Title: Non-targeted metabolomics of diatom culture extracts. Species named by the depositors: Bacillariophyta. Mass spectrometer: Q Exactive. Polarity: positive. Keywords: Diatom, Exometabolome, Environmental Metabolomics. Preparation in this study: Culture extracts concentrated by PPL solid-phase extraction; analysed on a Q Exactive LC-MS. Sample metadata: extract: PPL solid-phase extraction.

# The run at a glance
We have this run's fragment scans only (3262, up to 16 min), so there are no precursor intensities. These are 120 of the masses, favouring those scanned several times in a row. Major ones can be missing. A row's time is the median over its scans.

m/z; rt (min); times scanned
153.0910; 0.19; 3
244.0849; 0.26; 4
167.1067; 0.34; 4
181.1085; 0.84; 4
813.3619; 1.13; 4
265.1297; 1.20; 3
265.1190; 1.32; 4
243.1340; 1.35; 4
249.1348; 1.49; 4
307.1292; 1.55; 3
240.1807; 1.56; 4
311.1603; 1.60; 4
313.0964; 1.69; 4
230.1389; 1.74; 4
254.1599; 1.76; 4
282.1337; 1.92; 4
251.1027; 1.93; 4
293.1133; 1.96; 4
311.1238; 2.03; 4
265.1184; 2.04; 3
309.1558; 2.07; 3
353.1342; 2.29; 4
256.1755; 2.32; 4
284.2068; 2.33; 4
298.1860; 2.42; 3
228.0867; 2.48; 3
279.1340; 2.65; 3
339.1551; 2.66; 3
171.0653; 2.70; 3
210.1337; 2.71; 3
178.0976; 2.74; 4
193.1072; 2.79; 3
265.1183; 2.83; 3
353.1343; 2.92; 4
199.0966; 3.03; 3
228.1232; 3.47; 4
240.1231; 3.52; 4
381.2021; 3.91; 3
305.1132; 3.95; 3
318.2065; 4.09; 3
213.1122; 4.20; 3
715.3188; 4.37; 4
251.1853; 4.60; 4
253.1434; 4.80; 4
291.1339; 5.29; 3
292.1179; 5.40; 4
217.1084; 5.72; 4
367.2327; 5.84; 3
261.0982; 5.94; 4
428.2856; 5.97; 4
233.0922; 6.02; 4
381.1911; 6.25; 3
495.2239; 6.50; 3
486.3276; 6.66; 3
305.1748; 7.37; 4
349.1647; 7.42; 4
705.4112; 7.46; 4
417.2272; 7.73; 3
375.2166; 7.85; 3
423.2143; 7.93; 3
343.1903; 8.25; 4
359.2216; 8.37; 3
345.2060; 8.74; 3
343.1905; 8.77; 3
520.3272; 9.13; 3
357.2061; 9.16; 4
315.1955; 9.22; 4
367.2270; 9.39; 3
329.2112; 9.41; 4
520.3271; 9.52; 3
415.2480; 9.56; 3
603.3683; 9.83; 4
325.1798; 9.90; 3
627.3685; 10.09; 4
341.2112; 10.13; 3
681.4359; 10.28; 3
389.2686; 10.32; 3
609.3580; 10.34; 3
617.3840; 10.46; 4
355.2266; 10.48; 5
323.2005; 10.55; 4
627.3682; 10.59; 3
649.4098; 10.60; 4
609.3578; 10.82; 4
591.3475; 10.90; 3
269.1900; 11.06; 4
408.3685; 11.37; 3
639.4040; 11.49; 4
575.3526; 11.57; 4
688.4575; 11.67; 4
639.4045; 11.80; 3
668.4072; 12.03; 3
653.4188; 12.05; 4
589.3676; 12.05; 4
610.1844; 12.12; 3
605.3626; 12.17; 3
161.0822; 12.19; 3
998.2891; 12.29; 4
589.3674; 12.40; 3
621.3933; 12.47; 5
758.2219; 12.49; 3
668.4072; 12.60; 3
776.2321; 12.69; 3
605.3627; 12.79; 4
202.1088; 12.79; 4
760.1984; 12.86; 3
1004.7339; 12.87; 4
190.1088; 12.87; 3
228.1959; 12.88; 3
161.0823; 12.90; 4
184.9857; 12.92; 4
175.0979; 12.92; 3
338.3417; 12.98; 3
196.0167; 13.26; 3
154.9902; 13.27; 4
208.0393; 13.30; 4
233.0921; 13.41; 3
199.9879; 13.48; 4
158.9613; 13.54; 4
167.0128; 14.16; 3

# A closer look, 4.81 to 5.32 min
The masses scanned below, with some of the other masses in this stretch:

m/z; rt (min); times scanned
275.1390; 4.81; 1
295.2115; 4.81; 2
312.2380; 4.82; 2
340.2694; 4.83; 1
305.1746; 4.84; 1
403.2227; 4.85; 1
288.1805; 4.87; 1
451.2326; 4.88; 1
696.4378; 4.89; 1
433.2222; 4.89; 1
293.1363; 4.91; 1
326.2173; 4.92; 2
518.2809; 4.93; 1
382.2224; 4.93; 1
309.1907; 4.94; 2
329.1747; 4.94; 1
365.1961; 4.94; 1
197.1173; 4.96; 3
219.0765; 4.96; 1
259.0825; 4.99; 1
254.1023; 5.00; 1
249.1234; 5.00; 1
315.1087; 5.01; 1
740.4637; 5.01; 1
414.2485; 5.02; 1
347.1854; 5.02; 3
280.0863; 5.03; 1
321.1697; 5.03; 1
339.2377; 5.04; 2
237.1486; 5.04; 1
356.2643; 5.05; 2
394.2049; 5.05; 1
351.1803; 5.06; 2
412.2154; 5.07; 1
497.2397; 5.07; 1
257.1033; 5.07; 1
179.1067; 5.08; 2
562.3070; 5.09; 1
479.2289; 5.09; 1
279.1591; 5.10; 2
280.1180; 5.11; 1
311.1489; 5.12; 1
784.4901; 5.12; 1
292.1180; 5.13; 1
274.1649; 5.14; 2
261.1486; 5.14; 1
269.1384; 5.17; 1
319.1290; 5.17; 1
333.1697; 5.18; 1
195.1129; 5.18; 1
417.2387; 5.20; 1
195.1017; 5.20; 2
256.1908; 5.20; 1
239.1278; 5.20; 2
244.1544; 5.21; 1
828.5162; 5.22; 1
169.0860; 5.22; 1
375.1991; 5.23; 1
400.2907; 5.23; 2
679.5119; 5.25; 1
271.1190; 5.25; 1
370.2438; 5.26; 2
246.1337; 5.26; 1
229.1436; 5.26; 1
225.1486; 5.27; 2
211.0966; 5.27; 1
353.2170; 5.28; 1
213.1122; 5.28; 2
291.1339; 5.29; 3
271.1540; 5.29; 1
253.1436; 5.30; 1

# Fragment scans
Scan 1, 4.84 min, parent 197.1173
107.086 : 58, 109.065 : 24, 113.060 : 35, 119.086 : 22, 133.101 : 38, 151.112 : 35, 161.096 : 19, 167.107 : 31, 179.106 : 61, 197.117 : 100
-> The ion is C11H17O3+. Estimated probability 1.00.
Peak formulas, by exact mass: 197.117 precursor | 179.106 C11H15O2+ (loss of H2O) | 167.107 C10H15O2+ (loss of CH2O) | 161.096 C11H13O+ (loss of 2 H2O) | 151.112 C10H15O+ (loss of CH2O2) | 119.086 C9H11+ (loss of C2H6O3) | 113.060 C6H9O2+ (loss of C5H8O) | 109.065 C7H9O+ (loss of C4H8O2) | 107.086 C8H11+ (loss of C3H6O3)

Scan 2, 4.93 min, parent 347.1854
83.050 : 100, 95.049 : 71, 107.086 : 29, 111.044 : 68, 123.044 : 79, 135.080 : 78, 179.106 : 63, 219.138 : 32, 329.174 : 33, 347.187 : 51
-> The ion is C20H27O5+. Estimated probability 1.00.
Peak formulas, by exact mass: 347.187 precursor | 219.138 C14H19O2+ (loss of C6H8O3) | 179.106 C11H15O2+ (loss of C9H12O3) | 123.044 C7H7O2+ | 111.044 C6H7O2+ | 107.086 C8H11+ | 95.049 C6H7O+ | 83.050 C5H7O+

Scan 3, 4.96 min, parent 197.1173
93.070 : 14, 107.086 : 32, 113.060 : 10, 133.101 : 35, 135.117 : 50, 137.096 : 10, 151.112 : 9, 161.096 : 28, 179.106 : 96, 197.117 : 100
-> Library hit: Loliolide; C11H16O3; [M+H]+; CC1(C)CC(O)CC2(C)OC(=O)C=C12. (Organoheterocyclic compounds / Benzofurans).
Peak formulas, by exact mass: 197.117 precursor | 179.106 C11H15O2+ (loss of H2O) | 161.096 C11H13O+ (loss of 2 H2O) | 151.112 C10H15O+ (loss of CH2O2) | 137.096 C9H13O+ (loss of C2H4O2) | 135.117 C10H15+ (loss of CH2O3) | 113.060 C6H9O2+ (loss of C5H8O) | 107.086 C8H11+ (loss of C3H6O3) | 93.070 C7H9+ (loss of C4H8O3)

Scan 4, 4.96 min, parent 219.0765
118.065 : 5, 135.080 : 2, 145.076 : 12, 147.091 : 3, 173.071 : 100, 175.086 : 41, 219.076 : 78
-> Ion C11H11N2O3+, likely [M+H]+ of C11H10N2O3; structure open. Estimated probability 0.88.
Peak formulas, by exact mass: 219.076 precursor | 175.086 C10H11N2O+ (loss of CO2) | 173.071 C10H9N2O+ (loss of CH2O2) | 145.076 C9H9N2+ (loss of C2H2O3) | 118.065 C8H8N+ (loss of C3H3NO3)

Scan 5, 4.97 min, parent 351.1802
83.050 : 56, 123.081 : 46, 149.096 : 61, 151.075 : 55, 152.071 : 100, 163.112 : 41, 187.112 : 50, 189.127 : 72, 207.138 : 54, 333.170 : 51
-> Ion C19H27O6+, likely [M+H]+ of C19H26O6; structure open. Estimated probability 0.92.
Peak formulas, by exact mass: 333.170 C19H25O5+ (loss of H2O) | 207.138 C13H19O2+ (loss of C6H8O4) | 189.127 C13H17O+ (loss of C6H10O5) | 187.112 C13H15O+ (loss of C6H12O5) | 163.112 C11H15O+ (loss of C8H12O5) | 151.075 C9H11O2+ | 83.050 C5H7O+

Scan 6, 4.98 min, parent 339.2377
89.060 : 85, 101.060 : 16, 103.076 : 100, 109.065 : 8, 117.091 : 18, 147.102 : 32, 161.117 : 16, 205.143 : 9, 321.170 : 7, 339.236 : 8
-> Ion C16H35O7+, likely [M+H]+ of C16H34O7; structure open. Estimated probability 0.95.
Peak formulas, by exact mass: 339.236 precursor | 205.143 C10H21O4+ (loss of C6H14O3) | 161.117 C8H17O3+ (loss of C8H18O4) | 147.102 C7H15O3+ (loss of C9H20O4) | 117.091 C6H13O2+ | 109.065 C7H9O+ | 103.076 C5H11O2+ | 101.060 C5H9O2+ | 89.060 C4H9O2+

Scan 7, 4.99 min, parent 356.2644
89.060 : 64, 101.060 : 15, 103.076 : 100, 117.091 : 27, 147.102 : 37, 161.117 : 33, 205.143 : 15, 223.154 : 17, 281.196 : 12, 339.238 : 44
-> Comes out with scan 6, and the two masses fit one molecule, C16H34O7, as [M+H]+ there and [M+NH4]+ here. That would make the ion C16H38NO7+.
Peak formulas, by exact mass: 339.238 C16H35O7+ (loss of NH3) | 281.196 C13H29O6+ (loss of C3H9NO) | 223.154 C10H23O5+ (loss of C6H15NO2) | 161.117 C8H17O3+ | 147.102 C7H15O3+ | 117.091 C6H13O2+ | 103.076 C5H11O2+ | 101.060 C5H9O2+ | 89.060 C4H9O2+
Candidates for C16H34O7 [M+NH4]+, with the chance of each: OCCCOCCCOCCCOCCCOCCOCCO (in silico): 7% | CC(O)COC(C)COC(C)COC(C)COCCOCCO: 4% | other: 89%

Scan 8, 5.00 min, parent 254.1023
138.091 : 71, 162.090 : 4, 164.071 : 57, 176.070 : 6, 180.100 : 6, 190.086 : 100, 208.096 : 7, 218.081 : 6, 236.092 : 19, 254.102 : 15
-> Ion C12H16NO5+, likely [M+H]+ of C12H15NO5; structure open. Estimated probability 0.86.
Peak formulas, by exact mass: 254.102 precursor | 236.092 C12H14NO4+ (loss of H2O) | 218.081 C12H12NO3+ (loss of 2 H2O) | 208.096 C11H14NO3+ (loss of CH2O2) | 190.086 C11H12NO2+ (loss of CH2O2 + H2O) | 176.070 C10H10NO2+ (loss of C2H6O3) | 164.071 C9H10NO2+ (loss of C3H6O3) | 138.091 C8H12NO+ (loss of C4H4O4)

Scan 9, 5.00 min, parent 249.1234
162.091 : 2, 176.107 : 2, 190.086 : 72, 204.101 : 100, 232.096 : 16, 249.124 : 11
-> Ion C13H17N2O3+, likely [M+H]+ of C13H16N2O3; structure open. Estimated probability 0.93.
Peak formulas, by exact mass: 249.124 precursor | 232.096 C13H14NO3+ (loss of NH3) | 204.101 C12H14NO2+ (loss of CH3NO) | 190.086 C11H12NO2+ (loss of C2H5NO)
Candidates for C13H16N2O3 [M+H]+, with the chance of each: 2-(5-methoxy-1,3-dimethyl-2-oxoindol-3-yl)acetamide, COc1ccc2c(c1)C(C)(CC(N)=O)C(=O)N2C: 30% | other: 70%

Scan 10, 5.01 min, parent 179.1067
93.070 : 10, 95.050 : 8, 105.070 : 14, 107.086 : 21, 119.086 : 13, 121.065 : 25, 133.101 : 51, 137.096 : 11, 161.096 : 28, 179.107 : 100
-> The ion is C11H15O2+. Estimated probability 1.00.
Peak formulas, by exact mass: 179.107 precursor | 161.096 C11H13O+ (loss of H2O) | 137.096 C9H13O+ (loss of C2H2O) | 121.065 C8H9O+ (loss of C3H6O) | 119.086 C9H11+ (loss of C2H4O2) | 107.086 C8H11+ (loss of C3H4O2) | 105.070 C8H9+ (loss of C3H6O2) | 95.050 C6H7O+ (loss of C5H8O) | 93.070 C7H9+ (loss of C4H6O2)

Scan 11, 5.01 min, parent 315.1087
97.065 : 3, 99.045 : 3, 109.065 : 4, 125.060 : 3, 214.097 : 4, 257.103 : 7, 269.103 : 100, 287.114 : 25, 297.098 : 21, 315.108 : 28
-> Ion C15H15N4O4+, likely [M+H]+ of C15H14N4O4; structure open. Estimated probability 0.98.
Peak formulas, by exact mass: 315.108 precursor | 297.098 C15H13N4O3+ (loss of H2O) | 287.114 C14H15N4O3+ (loss of CO) | 269.103 C14H13N4O2+ (loss of CH2O2) | 257.103 C13H13N4O2+ (loss of C2H2O2)
Candidates for C15H14N4O4 [M+H]+, with the chance of each: Cc1cc2nc3c(=O)n(CC(=O)O)c(=O)nc-3n(C)c2cc1C: 12% | Cn1c(=O)n(CC(=O)O)c(=O)c2c1ncn2Cc1ccccc1 (in silico): 7% | Cn1c(-c2ccccc2)nc2c1c(=O)n(CC(=O)O)c(=O)n2C (in silico): 4% | other: 77%

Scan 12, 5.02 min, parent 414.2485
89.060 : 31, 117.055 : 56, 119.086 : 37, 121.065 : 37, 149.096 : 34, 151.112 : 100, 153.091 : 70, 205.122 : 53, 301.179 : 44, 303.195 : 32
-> Ion C21H36NO7+, likely [M+NH4]+ of C21H32O7; structure open. Estimated probability 0.98.
Peak formulas, by exact mass: 301.179 C19H25O3+ | 205.122 C13H17O2+ | 153.091 C9H13O2+ | 151.112 C10H15O+ | 121.065 C8H9O+ | 119.086 C9H11+ | 117.055 C5H9O3+ | 89.060 C4H9O2+

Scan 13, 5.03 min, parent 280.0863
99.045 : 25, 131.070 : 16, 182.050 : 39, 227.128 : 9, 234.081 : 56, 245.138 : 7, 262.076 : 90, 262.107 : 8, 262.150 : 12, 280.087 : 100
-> Ion C11H14N5O2S+, likely [M+H]+ of C11H13N5O2S; structure open. Estimated probability 0.90. Class: Imidazopyrimidines.
Peak formulas, by exact mass: 280.087 precursor | 262.076 C11H12N5OS+ (loss of H2O) | 234.081 C10H12N5S+ (loss of CH2O2) | 182.050 C6H8N5S+ (loss of C5H6O2) | 99.045 C5H7O2+ (loss of C6H7N5S)
Candidates for C11H13N5O2S [M+H]+, with the chance of each: CSc1nc(NCC=C(C)C(=O)O)c2[nH]cnc2n1 (in silico): 22% | other: 78%

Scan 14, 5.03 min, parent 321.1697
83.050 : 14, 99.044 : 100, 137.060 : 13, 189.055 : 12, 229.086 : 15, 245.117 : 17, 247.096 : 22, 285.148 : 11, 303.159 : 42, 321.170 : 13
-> The ion is C18H25O5+. May be an in-source fragment. Estimated probability 1.00.
Peak formulas, by exact mass: 321.170 precursor | 303.159 C18H23O4+ (loss of H2O) | 285.148 C18H21O3+ (loss of 2 H2O) | 247.096 C14H15O4+ (loss of C4H10O) | 245.117 C15H17O3+ (loss of C3H8O2) | 189.055 C11H9O3+ (loss of C7H16O2) | 137.060 C8H9O2+ (loss of C10H16O3) | 99.044 C5H7O2+ | 83.050 C5H7O+

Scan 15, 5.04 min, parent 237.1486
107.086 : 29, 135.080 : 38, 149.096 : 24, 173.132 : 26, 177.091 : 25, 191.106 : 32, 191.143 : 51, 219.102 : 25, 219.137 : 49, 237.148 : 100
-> Ion C14H21O3+, likely [M+H]+ of C14H20O3; structure open. Estimated probability 0.88.
Peak formulas, by exact mass: 237.148 precursor | 219.137 C14H19O2+ (loss of H2O) | 191.143 C13H19O+ (loss of CH2O2) | 191.106 C12H15O2+ (loss of C2H6O) | 177.091 C11H13O2+ (loss of C3H8O) | 173.132 C13H17+ (loss of CH2O2 + H2O) | 107.086 C8H11+ (loss of C6H10O3)

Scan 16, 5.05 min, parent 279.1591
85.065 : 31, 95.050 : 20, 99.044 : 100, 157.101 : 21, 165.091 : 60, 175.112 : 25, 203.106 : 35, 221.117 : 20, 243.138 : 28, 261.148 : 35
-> The ion is C16H23O4+. Estimated probability 1.00.
Peak formulas, by exact mass: 261.148 C16H21O3+ (loss of H2O) | 243.138 C16H19O2+ (loss of 2 H2O) | 221.117 C13H17O3+ (loss of C3H6O) | 203.106 C13H15O2+ (loss of C3H8O2) | 175.112 C12H15O+ (loss of C4H8O3) | 165.091 C10H13O2+ (loss of C6H10O2) | 157.101 C12H13+ (loss of C4H10O4) | 99.044 C5H7O2+ (loss of C11H16O2) | 95.050 C6H7O+ (loss of C10H16O3) | 85.065 C5H9O+ (loss of C11H14O3)

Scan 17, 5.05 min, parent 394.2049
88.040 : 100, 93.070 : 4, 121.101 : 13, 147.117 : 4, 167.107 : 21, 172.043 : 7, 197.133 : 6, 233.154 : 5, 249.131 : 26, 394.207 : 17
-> The ion is C15H33NNaO9+. This ion alone may not settle the call. Estimated probability 0.92.
Peak formulas, by exact mass: 394.207 precursor | 197.133 C15H17+ | 167.107 C10H15O2+ | 93.070 C7H9+ | 88.040 C3H6NO2+

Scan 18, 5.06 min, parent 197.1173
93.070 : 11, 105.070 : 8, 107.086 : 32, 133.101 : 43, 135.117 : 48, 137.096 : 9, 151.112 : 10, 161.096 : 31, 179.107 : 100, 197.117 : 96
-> Putatively Loliolide (C11H16O3, [M+H]+): CC1(C)CC(O)CC2(C)OC(=O)C=C12. Belongs to Organoheterocyclic compounds > Benzofurans.
Peak formulas, by exact mass: 197.117 precursor | 179.107 C11H15O2+ (loss of H2O) | 161.096 C11H13O+ (loss of 2 H2O) | 151.112 C10H15O+ (loss of CH2O2) | 137.096 C9H13O+ (loss of C2H4O2) | 135.117 C10H15+ (loss of CH2O3) | 107.086 C8H11+ (loss of C3H6O3) | 105.070 C8H9+ (loss of C3H8O3) | 93.070 C7H9+ (loss of C4H8O3)

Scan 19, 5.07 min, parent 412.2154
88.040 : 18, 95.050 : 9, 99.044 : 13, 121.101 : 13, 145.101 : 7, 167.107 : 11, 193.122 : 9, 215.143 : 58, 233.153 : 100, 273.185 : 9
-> Ion C21H34NO5S+, likely [M+H]+ of C21H33NO5S; structure open. Estimated probability 0.86.
Peak formulas, by exact mass: 273.185 C18H25O2+ (loss of C3H9NO3S) | 233.153 C15H21O2+ (loss of C6H13NO3S) | 215.143 C15H19O+ (loss of C6H15NO4S) | 193.122 C12H17O2+ | 167.107 C10H15O2+ | 99.044 C5H7O2+ | 95.050 C6H7O+ | 88.040 C3H6NO2+

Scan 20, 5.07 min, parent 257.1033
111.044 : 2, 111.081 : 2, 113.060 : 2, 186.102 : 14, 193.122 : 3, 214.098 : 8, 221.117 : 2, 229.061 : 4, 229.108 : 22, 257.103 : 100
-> The ion is C13H13N4O2+. May be an in-source fragment. Estimated probability 0.93.
Peak formulas, by exact mass: 257.103 precursor | 229.108 C12H13N4O+ (loss of CO) | 214.098 C12H12N3O+ (loss of HNCO) | 186.102 C11H12N3+ (loss of C2HNO2) | 113.060 C6H9O2+ (loss of C7H4N4) | 111.044 C6H7O2+ (loss of C7H6N4)

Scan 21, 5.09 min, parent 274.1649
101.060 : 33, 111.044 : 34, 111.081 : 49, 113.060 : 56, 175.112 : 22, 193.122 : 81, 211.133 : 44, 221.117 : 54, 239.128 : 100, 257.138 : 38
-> The ion is C13H24NO5+. Estimated probability 1.00.
Peak formulas, by exact mass: 257.138 C13H21O5+ (loss of NH3) | 239.128 C13H19O4+ (loss of H2O + NH3) | 221.117 C13H17O3+ (loss of 2 H2O + NH3) | 211.133 C12H19O3+ (loss of CH5NO2) | 193.122 C12H17O2+ | 175.112 C12H15O+ | 113.060 C6H9O2+ (loss of C7H15NO3) | 111.081 C7H11O+ (loss of C6H13NO4) | 111.044 C6H7O2+ (loss of C7H17NO3) | 101.060 C5H9O2+ (loss of C8H15NO3)

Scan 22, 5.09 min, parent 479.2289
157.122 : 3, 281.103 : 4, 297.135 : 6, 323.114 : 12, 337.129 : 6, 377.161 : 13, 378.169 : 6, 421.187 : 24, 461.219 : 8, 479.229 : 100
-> Ion C26H31N4O5+, likely [M+H]+ of C26H30N4O5; structure open. Estimated probability 0.97.
Peak formulas, by exact mass: 479.229 precursor | 461.219 C26H29N4O4+ (loss of H2O) | 421.187 C23H25N4O4+ (loss of C3H6O) | 378.169 C21H22N4O3+• | 377.161 C21H21N4O3+ (loss of C5H10O2) | 337.129 C18H17N4O3+ (loss of C8H14O2) | 323.114 C17H15N4O3+ (loss of C9H16O2) | 297.135 C16H17N4O2+ (loss of C10H14O3) | 281.103 C15H13N4O2+ (loss of C11H18O3) | 157.122 C9H17O2+

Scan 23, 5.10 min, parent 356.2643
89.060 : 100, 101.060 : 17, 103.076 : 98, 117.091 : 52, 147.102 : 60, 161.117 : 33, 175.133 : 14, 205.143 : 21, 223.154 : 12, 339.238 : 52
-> Appears at about the same time as scan 6, and together they fit one molecule, C16H34O7, as [M+H]+ there and [M+NH4]+ here. So this ion is probably C16H38NO7+.
Peak formulas, by exact mass: 339.238 C16H35O7+ (loss of NH3) | 223.154 C10H23O5+ (loss of C6H15NO2) | 175.133 C9H19O3+ | 161.117 C8H17O3+ | 147.102 C7H15O3+ | 117.091 C6H13O2+ | 103.076 C5H11O2+ | 101.060 C5H9O2+ | 89.060 C4H9O2+
Candidates for C16H34O7 [M+NH4]+, with the chance of each: OCCCOCCCOCCCOCCCOCCOCCO (in silico): 7% | CC(O)COC(C)COC(C)COC(C)COCCOCCO: 4% | other: 89%

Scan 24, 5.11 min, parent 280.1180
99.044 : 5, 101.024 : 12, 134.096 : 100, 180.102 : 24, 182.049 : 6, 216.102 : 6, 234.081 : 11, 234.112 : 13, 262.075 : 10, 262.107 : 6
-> Ion C14H18NO5+, likely [M+H]+ of C14H17NO5; structure open. Estimated probability 1.00. Class: Carboxylic acids and derivatives.
Peak formulas, by exact mass: 262.107 C14H16NO4+ (loss of H2O) | 234.112 C13H16NO3+ (loss of CH2O2) | 216.102 C13H14NO2+ (loss of CH2O2 + H2O) | 180.102 C10H14NO2+ (loss of C4H4O3) | 134.096 C9H12N+ (loss of C5H6O5) | 101.024 C4H5O3+ (loss of C10H13NO2) | 99.044 C5H7O2+ (loss of C9H11NO3)

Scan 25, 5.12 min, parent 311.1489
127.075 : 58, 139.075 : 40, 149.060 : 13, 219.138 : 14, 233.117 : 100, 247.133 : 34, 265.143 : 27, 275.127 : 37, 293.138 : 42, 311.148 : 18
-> Ion C16H23O6+, likely [M+H]+ of C16H22O6; structure open. Estimated probability 0.93.
Peak formulas, by exact mass: 311.148 precursor | 293.138 C16H21O5+ (loss of H2O) | 275.127 C16H19O4+ (loss of 2 H2O) | 265.143 C15H21O4+ (loss of CH2O2) | 247.133 C15H19O3+ (loss of CH2O2 + H2O) | 233.117 C14H17O3+ (loss of C2H6O3) | 219.138 C14H19O2+ (loss of C2H4O4) | 149.060 C9H9O2+ (loss of C7H14O4) | 139.075 C8H11O2+ (loss of C8H12O4) | 127.075 C7H11O2+ (loss of C9H12O4)

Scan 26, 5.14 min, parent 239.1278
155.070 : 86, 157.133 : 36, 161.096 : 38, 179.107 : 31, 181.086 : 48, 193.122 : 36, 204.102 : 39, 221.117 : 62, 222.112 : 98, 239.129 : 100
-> Ion C13H19O4+, likely [M+H]+ of C13H18O4; structure open. Estimated probability 0.72.
Peak formulas, by exact mass: 239.129 precursor | 221.117 C13H17O3+ (loss of H2O) | 193.122 C12H17O2+ (loss of CH2O2) | 181.086 C10H13O3+ (loss of C3H6O) | 179.107 C11H15O2+ (loss of C2H4O2) | 161.096 C11H13O+ (loss of C2H6O3) | 155.070 C8H11O3+ (loss of C5H8O)

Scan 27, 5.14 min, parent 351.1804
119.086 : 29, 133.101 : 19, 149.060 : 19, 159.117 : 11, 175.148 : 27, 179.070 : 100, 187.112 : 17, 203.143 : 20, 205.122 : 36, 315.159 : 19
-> Ion C19H27O6+, likely [M+H]+ of C19H26O6; structure open. Estimated probability 0.85.
Peak formulas, by exact mass: 315.159 C19H23O4+ (loss of 2 H2O) | 205.122 C13H17O2+ (loss of C6H10O4) | 203.143 C14H19O+ (loss of C5H8O5) | 187.112 C13H15O+ (loss of C6H12O5) | 179.070 C10H11O3+ (loss of C9H16O3) | 175.148 C13H19+ (loss of C6H8O6) | 159.117 C12H15+ (loss of C7H12O6) | 149.060 C9H9O2+ | 119.086 C9H11+

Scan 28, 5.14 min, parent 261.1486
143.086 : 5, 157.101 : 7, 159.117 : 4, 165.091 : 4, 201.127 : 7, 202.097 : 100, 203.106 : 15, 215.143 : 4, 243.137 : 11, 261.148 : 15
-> The ion is C16H21O3+.

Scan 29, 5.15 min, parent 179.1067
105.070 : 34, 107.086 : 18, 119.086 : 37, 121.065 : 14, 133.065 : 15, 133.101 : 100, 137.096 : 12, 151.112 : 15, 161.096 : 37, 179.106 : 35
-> The ion is C11H15O2+. Estimated probability 1.00.
Peak formulas, by exact mass: 179.106 precursor | 161.096 C11H13O+ (loss of H2O) | 151.112 C10H15O+ (loss of CO) | 137.096 C9H13O+ (loss of C2H2O) | 133.065 C9H9O+ (loss of C2H6O) | 121.065 C8H9O+ (loss of C3H6O) | 119.086 C9H11+ (loss of C2H4O2) | 107.086 C8H11+ (loss of C3H4O2) | 105.070 C8H9+ (loss of C3H6O2)

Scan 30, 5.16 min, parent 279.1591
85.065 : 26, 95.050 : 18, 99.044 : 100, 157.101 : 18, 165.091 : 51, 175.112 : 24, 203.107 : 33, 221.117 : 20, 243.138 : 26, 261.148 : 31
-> The ion is C16H23O4+. Estimated probability 1.00.
Peak formulas, by exact mass: 261.148 C16H21O3+ (loss of H2O) | 243.138 C16H19O2+ (loss of 2 H2O) | 221.117 C13H17O3+ (loss of C3H6O) | 203.107 C13H15O2+ (loss of C3H8O2) | 175.112 C12H15O+ (loss of C4H8O3) | 165.091 C10H13O2+ (loss of C6H10O2) | 157.101 C12H13+ (loss of C4H10O4) | 99.044 C5H7O2+ (loss of C11H16O2) | 95.050 C6H7O+ (loss of C10H16O3) | 85.065 C5H9O+ (loss of C11H14O3)

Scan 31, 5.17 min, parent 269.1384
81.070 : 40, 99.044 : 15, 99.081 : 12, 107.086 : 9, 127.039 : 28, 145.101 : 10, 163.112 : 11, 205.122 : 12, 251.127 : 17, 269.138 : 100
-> The ion is C14H21O5+. Estimated probability 1.00.
Peak formulas, by exact mass: 269.138 precursor | 251.127 C14H19O4+ (loss of H2O) | 205.122 C13H17O2+ (loss of CH2O2 + H2O) | 163.112 C11H15O+ (loss of C3H6O4) | 127.039 C6H7O3+ (loss of C8H14O2) | 107.086 C8H11+ (loss of C6H10O5) | 99.081 C6H11O+ (loss of C8H10O4) | 99.044 C5H7O2+ (loss of C9H14O3) | 81.070 C6H9+ (loss of C8H12O5)

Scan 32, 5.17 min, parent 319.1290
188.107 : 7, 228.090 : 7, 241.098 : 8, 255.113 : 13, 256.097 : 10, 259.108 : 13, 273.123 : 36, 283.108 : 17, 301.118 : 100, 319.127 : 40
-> Ion C16H19N2O5+, likely [M+H]+ of C16H18N2O5; structure open. Estimated probability 0.87.
Peak formulas, by exact mass: 319.127 precursor | 301.118 C16H17N2O4+ (loss of H2O) | 283.108 C16H15N2O3+ (loss of 2 H2O) | 273.123 C15H17N2O3+ (loss of CH2O2) | 259.108 C14H15N2O3+ (loss of C2H4O2) | 256.097 C15H14NO3+ (loss of CH5NO2) | 255.113 C15H15N2O2+ (loss of CH2O2 + H2O) | 241.098 C14H13N2O2+ (loss of C2H6O3) | 188.107 C12H14NO+ (loss of C4H5NO4)

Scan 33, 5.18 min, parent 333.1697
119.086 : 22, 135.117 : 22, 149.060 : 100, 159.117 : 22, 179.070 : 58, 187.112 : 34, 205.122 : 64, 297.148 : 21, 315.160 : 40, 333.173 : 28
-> The ion is C19H25O5+. Estimated probability 1.00.
Peak formulas, by exact mass: 333.173 precursor | 315.160 C19H23O4+ (loss of H2O) | 297.148 C19H21O3+ (loss of 2 H2O) | 205.122 C13H17O2+ (loss of C6H8O3) | 187.112 C13H15O+ (loss of C6H10O4) | 179.070 C10H11O3+ (loss of C9H14O2) | 159.117 C12H15+ (loss of C7H10O5) | 149.060 C9H9O2+ (loss of C10H16O3) | 135.117 C10H15+ (loss of C9H10O5) | 119.086 C9H11+

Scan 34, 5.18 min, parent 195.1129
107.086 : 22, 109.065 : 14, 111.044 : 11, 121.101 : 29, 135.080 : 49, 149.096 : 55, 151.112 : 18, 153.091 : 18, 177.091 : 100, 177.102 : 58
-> The ion is C10H15N2O2+. Estimated probability 1.00.
Peak formulas, by exact mass: 177.102 C10H13N2O+ (loss of H2O) | 153.091 C9H13O2+ (loss of CH2N2) | 111.044 C6H7O2+ (loss of C4H8N2) | 109.065 C7H9O+ (loss of C3H6N2O) | 107.086 C8H11+ (loss of C2H4N2O2)

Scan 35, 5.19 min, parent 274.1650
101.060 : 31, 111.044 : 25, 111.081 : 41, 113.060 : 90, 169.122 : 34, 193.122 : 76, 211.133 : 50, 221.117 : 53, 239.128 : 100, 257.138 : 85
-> The ion is C13H24NO5+. Estimated probability 1.00.
Peak formulas, by exact mass: 257.138 C13H21O5+ (loss of NH3) | 239.128 C13H19O4+ (loss of H2O + NH3) | 221.117 C13H17O3+ (loss of 2 H2O + NH3) | 211.133 C12H19O3+ (loss of CH5NO2) | 193.122 C12H17O2+ | 169.122 C10H17O2+ (loss of C3H7NO3) | 113.060 C6H9O2+ (loss of C7H15NO3) | 111.081 C7H11O+ (loss of C6H13NO4) | 111.044 C6H7O2+ (loss of C7H17NO3) | 101.060 C5H9O2+ (loss of C8H15NO3)

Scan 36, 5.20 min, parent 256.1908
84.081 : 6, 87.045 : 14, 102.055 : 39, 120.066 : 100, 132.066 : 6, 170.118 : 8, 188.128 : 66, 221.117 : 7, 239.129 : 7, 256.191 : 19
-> The ion is C14H26NO3+. Estimated probability 0.99.
Peak formulas, by exact mass: 256.191 precursor | 188.128 C9H18NO3+ (loss of C5H8) | 170.118 C9H16NO2+ (loss of C5H10O) | 132.066 C5H10NO3+ (loss of C9H16) | 120.066 C4H10NO3+ (loss of C10H16) | 102.055 C4H8NO2+ (loss of C10H18O) | 87.045 C4H7O2+ (loss of C10H19NO) | 84.081 C5H10N+ (loss of C9H16O3)

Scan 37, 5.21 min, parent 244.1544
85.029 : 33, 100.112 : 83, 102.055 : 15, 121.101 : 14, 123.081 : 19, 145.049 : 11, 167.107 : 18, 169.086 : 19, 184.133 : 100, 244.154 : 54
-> The ion is C12H22NO4+. Estimated probability 1.00.
Peak formulas, by exact mass: 244.154 precursor | 184.133 C10H18NO2+ (loss of C2H4O2) | 169.086 C9H13O3+ (loss of C3H9NO) | 167.107 C10H15O2+ (loss of C2H7NO2) | 145.049 C6H9O4+ (loss of C6H13N) | 102.055 C4H8NO2+ (loss of C8H14O2) | 100.112 C6H14N+ (loss of C6H8O4) | 85.029 C4H5O2+ (loss of C8H17NO2)

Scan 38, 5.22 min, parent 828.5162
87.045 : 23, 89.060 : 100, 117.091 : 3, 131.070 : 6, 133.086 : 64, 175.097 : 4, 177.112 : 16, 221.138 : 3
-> [M+NH4]+ of C36H74O19, probably OCCOCCOCCOCCOCCOCCOCCOCCOCCOCCOCCOCCOCCOCCOCCOCCOCCOCCO. Estimated probability 0.70. Class: Organooxygen compounds.
Peak formulas, by exact mass: 177.112 C8H17O4+ | 131.070 C6H11O3+ | 89.060 C4H9O2+ | 87.045 C4H7O2+
Candidates for C36H74O19 [M+NH4]+, with the chance of each: OCCOCCOCCOCCOCCOCCOCCOCCOCCOCCOCCOCCOCCOCCOCCOCCOCCOCCO: 70% | other: 30%

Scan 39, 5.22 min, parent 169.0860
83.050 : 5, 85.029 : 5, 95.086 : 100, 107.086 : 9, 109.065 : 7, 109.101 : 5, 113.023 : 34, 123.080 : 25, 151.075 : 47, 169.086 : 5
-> The ion is C9H13O3+. Estimated probability 1.00.
Peak formulas, by exact mass: 169.086 precursor | 151.075 C9H11O2+ (loss of H2O) | 113.023 C5H5O3+ (loss of C4H8) | 109.065 C7H9O+ (loss of C2H4O2) | 107.086 C8H11+ (loss of CH2O3) | 95.086 C7H11+ (loss of C2H2O3) | 85.029 C4H5O2+ (loss of C5H8O) | 83.050 C5H7O+ (loss of C4H6O2)

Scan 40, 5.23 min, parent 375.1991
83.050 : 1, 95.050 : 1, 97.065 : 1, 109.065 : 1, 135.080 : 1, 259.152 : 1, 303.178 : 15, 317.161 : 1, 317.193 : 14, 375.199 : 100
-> Ion C16H32NaO8+, likely [M+Na]+ of C16H32O8; structure open. Estimated probability 0.96. Class: Carboxylic acids and derivatives.
Peak formulas, by exact mass: 375.199 precursor | 317.193 C14H30NaO6+ (loss of C2H2O2) | 303.178 C13H28NaO6+ (loss of C3H4O2) | 259.152 C11H24NaO5+ (loss of C5H8O3) | 109.065 C7H9O+ | 95.050 C6H7O+ | 83.050 C5H7O+

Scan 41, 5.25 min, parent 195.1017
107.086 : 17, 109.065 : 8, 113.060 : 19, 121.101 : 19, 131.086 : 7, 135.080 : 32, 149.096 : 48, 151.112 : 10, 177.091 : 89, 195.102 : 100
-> Level 3: related to the [M+H]+ ion of Terrecyclic Acid, C=C1C(=O)CC2C3CCC(C(=O)O)C12CC3(C)C, with -C4H6 (-54.0470 Da). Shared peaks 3, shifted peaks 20. Likely C11H14O3, observed as [M+H]+. Treat the relationship as a lead only.
Peak formulas, by exact mass: 195.102 precursor | 177.091 C11H13O2+ (loss of H2O) | 131.086 C10H11+ (loss of CH2O2 + H2O) | 109.065 C7H9O+ (loss of C4H6O2) | 107.086 C8H11+ (loss of C3H4O3)

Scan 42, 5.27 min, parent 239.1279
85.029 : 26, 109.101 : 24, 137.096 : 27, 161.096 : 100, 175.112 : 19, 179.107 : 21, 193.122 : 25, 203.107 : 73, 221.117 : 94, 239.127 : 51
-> Ion C13H19O4+, likely [M+H]+ of C13H18O4; structure open. Estimated probability 0.82.
Peak formulas, by exact mass: 239.127 precursor | 221.117 C13H17O3+ (loss of H2O) | 203.107 C13H15O2+ (loss of 2 H2O) | 193.122 C12H17O2+ (loss of CH2O2) | 179.107 C11H15O2+ (loss of C2H4O2) | 175.112 C12H15O+ (loss of CH2O2 + H2O) | 161.096 C11H13O+ (loss of C2H6O3) | 137.096 C9H13O+ (loss of C4H6O3) | 109.101 C8H13+ (loss of C5H6O4) | 85.029 C4H5O2+ (loss of C9H14O2)

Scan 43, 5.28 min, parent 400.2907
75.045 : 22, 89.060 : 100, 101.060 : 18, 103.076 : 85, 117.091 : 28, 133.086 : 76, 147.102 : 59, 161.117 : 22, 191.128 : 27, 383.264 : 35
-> Ion C18H42NO8+, likely [M+NH4]+ of C18H38O8; structure open. Estimated probability 0.84. Class: Organooxygen compounds.
Peak formulas, by exact mass: 383.264 C18H39O8+ (loss of NH3) | 191.128 C9H19O4+ | 161.117 C8H17O3+ | 147.102 C7H15O3+ | 117.091 C6H13O2+ | 103.076 C5H11O2+ | 101.060 C5H9O2+ | 89.060 C4H9O2+ | 75.045 C3H7O2+

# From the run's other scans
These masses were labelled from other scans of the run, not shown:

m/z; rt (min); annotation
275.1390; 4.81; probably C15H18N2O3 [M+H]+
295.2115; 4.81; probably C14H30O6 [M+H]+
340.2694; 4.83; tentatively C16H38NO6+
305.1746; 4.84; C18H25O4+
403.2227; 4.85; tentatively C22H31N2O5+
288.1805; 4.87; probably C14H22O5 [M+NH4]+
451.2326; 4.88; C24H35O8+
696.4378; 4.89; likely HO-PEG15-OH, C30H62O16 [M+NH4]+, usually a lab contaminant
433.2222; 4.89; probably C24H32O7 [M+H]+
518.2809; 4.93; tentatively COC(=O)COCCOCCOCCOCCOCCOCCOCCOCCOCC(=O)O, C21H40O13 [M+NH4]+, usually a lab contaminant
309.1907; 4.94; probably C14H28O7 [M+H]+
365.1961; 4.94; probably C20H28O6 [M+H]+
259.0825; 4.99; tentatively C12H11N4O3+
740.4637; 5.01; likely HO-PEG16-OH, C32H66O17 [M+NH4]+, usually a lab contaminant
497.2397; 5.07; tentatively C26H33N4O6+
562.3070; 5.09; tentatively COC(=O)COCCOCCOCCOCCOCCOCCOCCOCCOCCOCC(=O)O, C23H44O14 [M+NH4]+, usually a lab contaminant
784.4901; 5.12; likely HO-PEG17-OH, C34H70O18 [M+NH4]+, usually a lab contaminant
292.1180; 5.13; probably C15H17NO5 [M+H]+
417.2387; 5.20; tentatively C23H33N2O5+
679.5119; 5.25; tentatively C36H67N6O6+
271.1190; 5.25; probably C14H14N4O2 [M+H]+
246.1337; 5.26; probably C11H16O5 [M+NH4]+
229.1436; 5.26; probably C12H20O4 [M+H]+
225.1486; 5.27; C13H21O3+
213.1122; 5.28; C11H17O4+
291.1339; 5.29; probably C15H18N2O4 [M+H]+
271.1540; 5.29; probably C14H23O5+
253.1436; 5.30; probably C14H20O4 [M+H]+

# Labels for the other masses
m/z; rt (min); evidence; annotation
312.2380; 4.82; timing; probably [M+NH4]+ of the molecule that gives 295.2115 (C14H30O6)
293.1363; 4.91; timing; probably [M+Na]+ of the molecule that gives 288.1805 (C14H22O5)
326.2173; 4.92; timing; probably [M+NH4]+ of the molecule that gives 309.1907 (C14H28O7)
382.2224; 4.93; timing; probably [M+NH4]+ of the molecule that gives 365.1961 (C20H28O6)
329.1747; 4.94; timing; probably [M+H-2H2O]+ of the molecule that gives 365.1961 (C20H28O6)
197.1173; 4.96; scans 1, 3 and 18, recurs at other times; putatively Loliolide, C11H16O3 [M+H]+ (perhaps background, or a peak's tail)
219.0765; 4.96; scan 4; probably C11H10N2O3 [M+H]+
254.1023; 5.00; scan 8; probably C12H15NO5 [M+H]+
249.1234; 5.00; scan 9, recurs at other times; probably C13H16N2O3 [M+H]+ (perhaps background, or a peak's tail)
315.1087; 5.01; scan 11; probably C15H14N4O4 [M+H]+
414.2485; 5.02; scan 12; probably C21H32O7 [M+NH4]+
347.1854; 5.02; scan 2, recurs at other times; C20H27O5+ (perhaps background, or a peak's tail)
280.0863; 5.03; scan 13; probably C11H13N5O2S [M+H]+
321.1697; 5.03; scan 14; C18H25O5+
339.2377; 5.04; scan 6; probably C16H34O7 [M+H]+
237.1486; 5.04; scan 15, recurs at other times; probably C14H20O3 [M+H]+ (perhaps background, or a peak's tail)
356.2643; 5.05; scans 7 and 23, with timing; probably [M+NH4]+ of the molecule that gives 339.2377 (C16H34O7)
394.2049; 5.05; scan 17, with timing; probably C15H33NNaO9+, though it may just be [M+H-H2O]+ of the molecule that gives 412.2154 (C21H33NO5S)
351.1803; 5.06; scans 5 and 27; probably C19H26O6 [M+H]+
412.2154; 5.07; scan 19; probably C21H33NO5S [M+H]+
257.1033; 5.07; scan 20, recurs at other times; probably C13H13N4O2+ (perhaps background, or a peak's tail)
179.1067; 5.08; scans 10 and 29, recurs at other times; C11H15O2+ (perhaps background, or a peak's tail)
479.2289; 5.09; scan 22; probably C26H30N4O5 [M+H]+
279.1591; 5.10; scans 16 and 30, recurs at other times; C16H23O4+ (perhaps background, or a peak's tail)
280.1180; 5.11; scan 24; probably C14H17NO5 [M+H]+
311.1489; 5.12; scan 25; probably C16H22O6 [M+H]+
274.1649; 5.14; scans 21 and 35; C13H24NO5+
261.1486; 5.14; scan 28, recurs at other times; probably C16H21O3+ (perhaps background, or a peak's tail)
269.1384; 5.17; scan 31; C14H21O5+
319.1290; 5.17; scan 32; probably C16H18N2O5 [M+H]+
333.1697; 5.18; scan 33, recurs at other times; C19H25O5+ (perhaps background, or a peak's tail)
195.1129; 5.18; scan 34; C10H15N2O2+
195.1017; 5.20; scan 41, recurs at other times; probably C11H14O3 [M+H]+ (perhaps background, or a peak's tail)
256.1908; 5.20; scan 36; C14H26NO3+
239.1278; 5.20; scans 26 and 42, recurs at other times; probably C13H18O4 [M+H]+ (perhaps background, or a peak's tail)
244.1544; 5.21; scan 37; C12H22NO4+
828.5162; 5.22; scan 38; likely OCCOCCOCCOCCOCCOCCOCCOCCOCCOCCOCCOCCOCCOCCOCCOCCOCCOCCO, C36H74O19 [M+NH4]+, usually a lab contaminant
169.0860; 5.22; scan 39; C9H13O3+
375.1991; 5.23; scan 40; probably C16H32O8 [M+Na]+
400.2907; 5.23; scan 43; probably C18H38O8 [M+NH4]+
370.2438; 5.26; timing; probably [M+NH4]+ of the molecule that gives 375.1991 (C16H32O8)
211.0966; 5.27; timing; probably [M+H-H2O]+ of the molecule that gives 246.1337 (C11H16O5)
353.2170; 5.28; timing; probably [M+H]+ of the molecule that gives 375.1991 (C16H32O8)

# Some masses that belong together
- At 4.81 min, 2 masses probably come from one molecule, C14H30O6: 295.2115 [M+H]+ and 312.2380 [M+NH4]+.
- At 4.87 min, 2 masses probably come from one molecule, C14H22O5: 288.1805 [M+NH4]+ and 293.1363 [M+Na]+.
- At 4.94 min, 2 masses probably come from one molecule, C14H28O7: 309.1907 [M+H]+ and 326.2173 [M+NH4]+.
- At 4.94 min, 3 masses probably come from one molecule, C20H28O6: 365.1961 [M+H]+, 382.2224 [M+NH4]+ and 329.1747 [M+H-2H2O]+.
- At 5.04 min, 2 masses probably come from one molecule, C16H34O7: 339.2377 [M+H]+ and 356.2643 [M+NH4]+.
- At 5.23 min, 3 masses probably come from one molecule, C16H32O8: 375.1991 [M+Na]+, 353.2170 [M+H]+ and 370.2438 [M+NH4]+.
- At 5.26 min, 2 masses probably come from one molecule, C11H16O5: 246.1337 [M+NH4]+ and 211.0966 [M+H-H2O]+.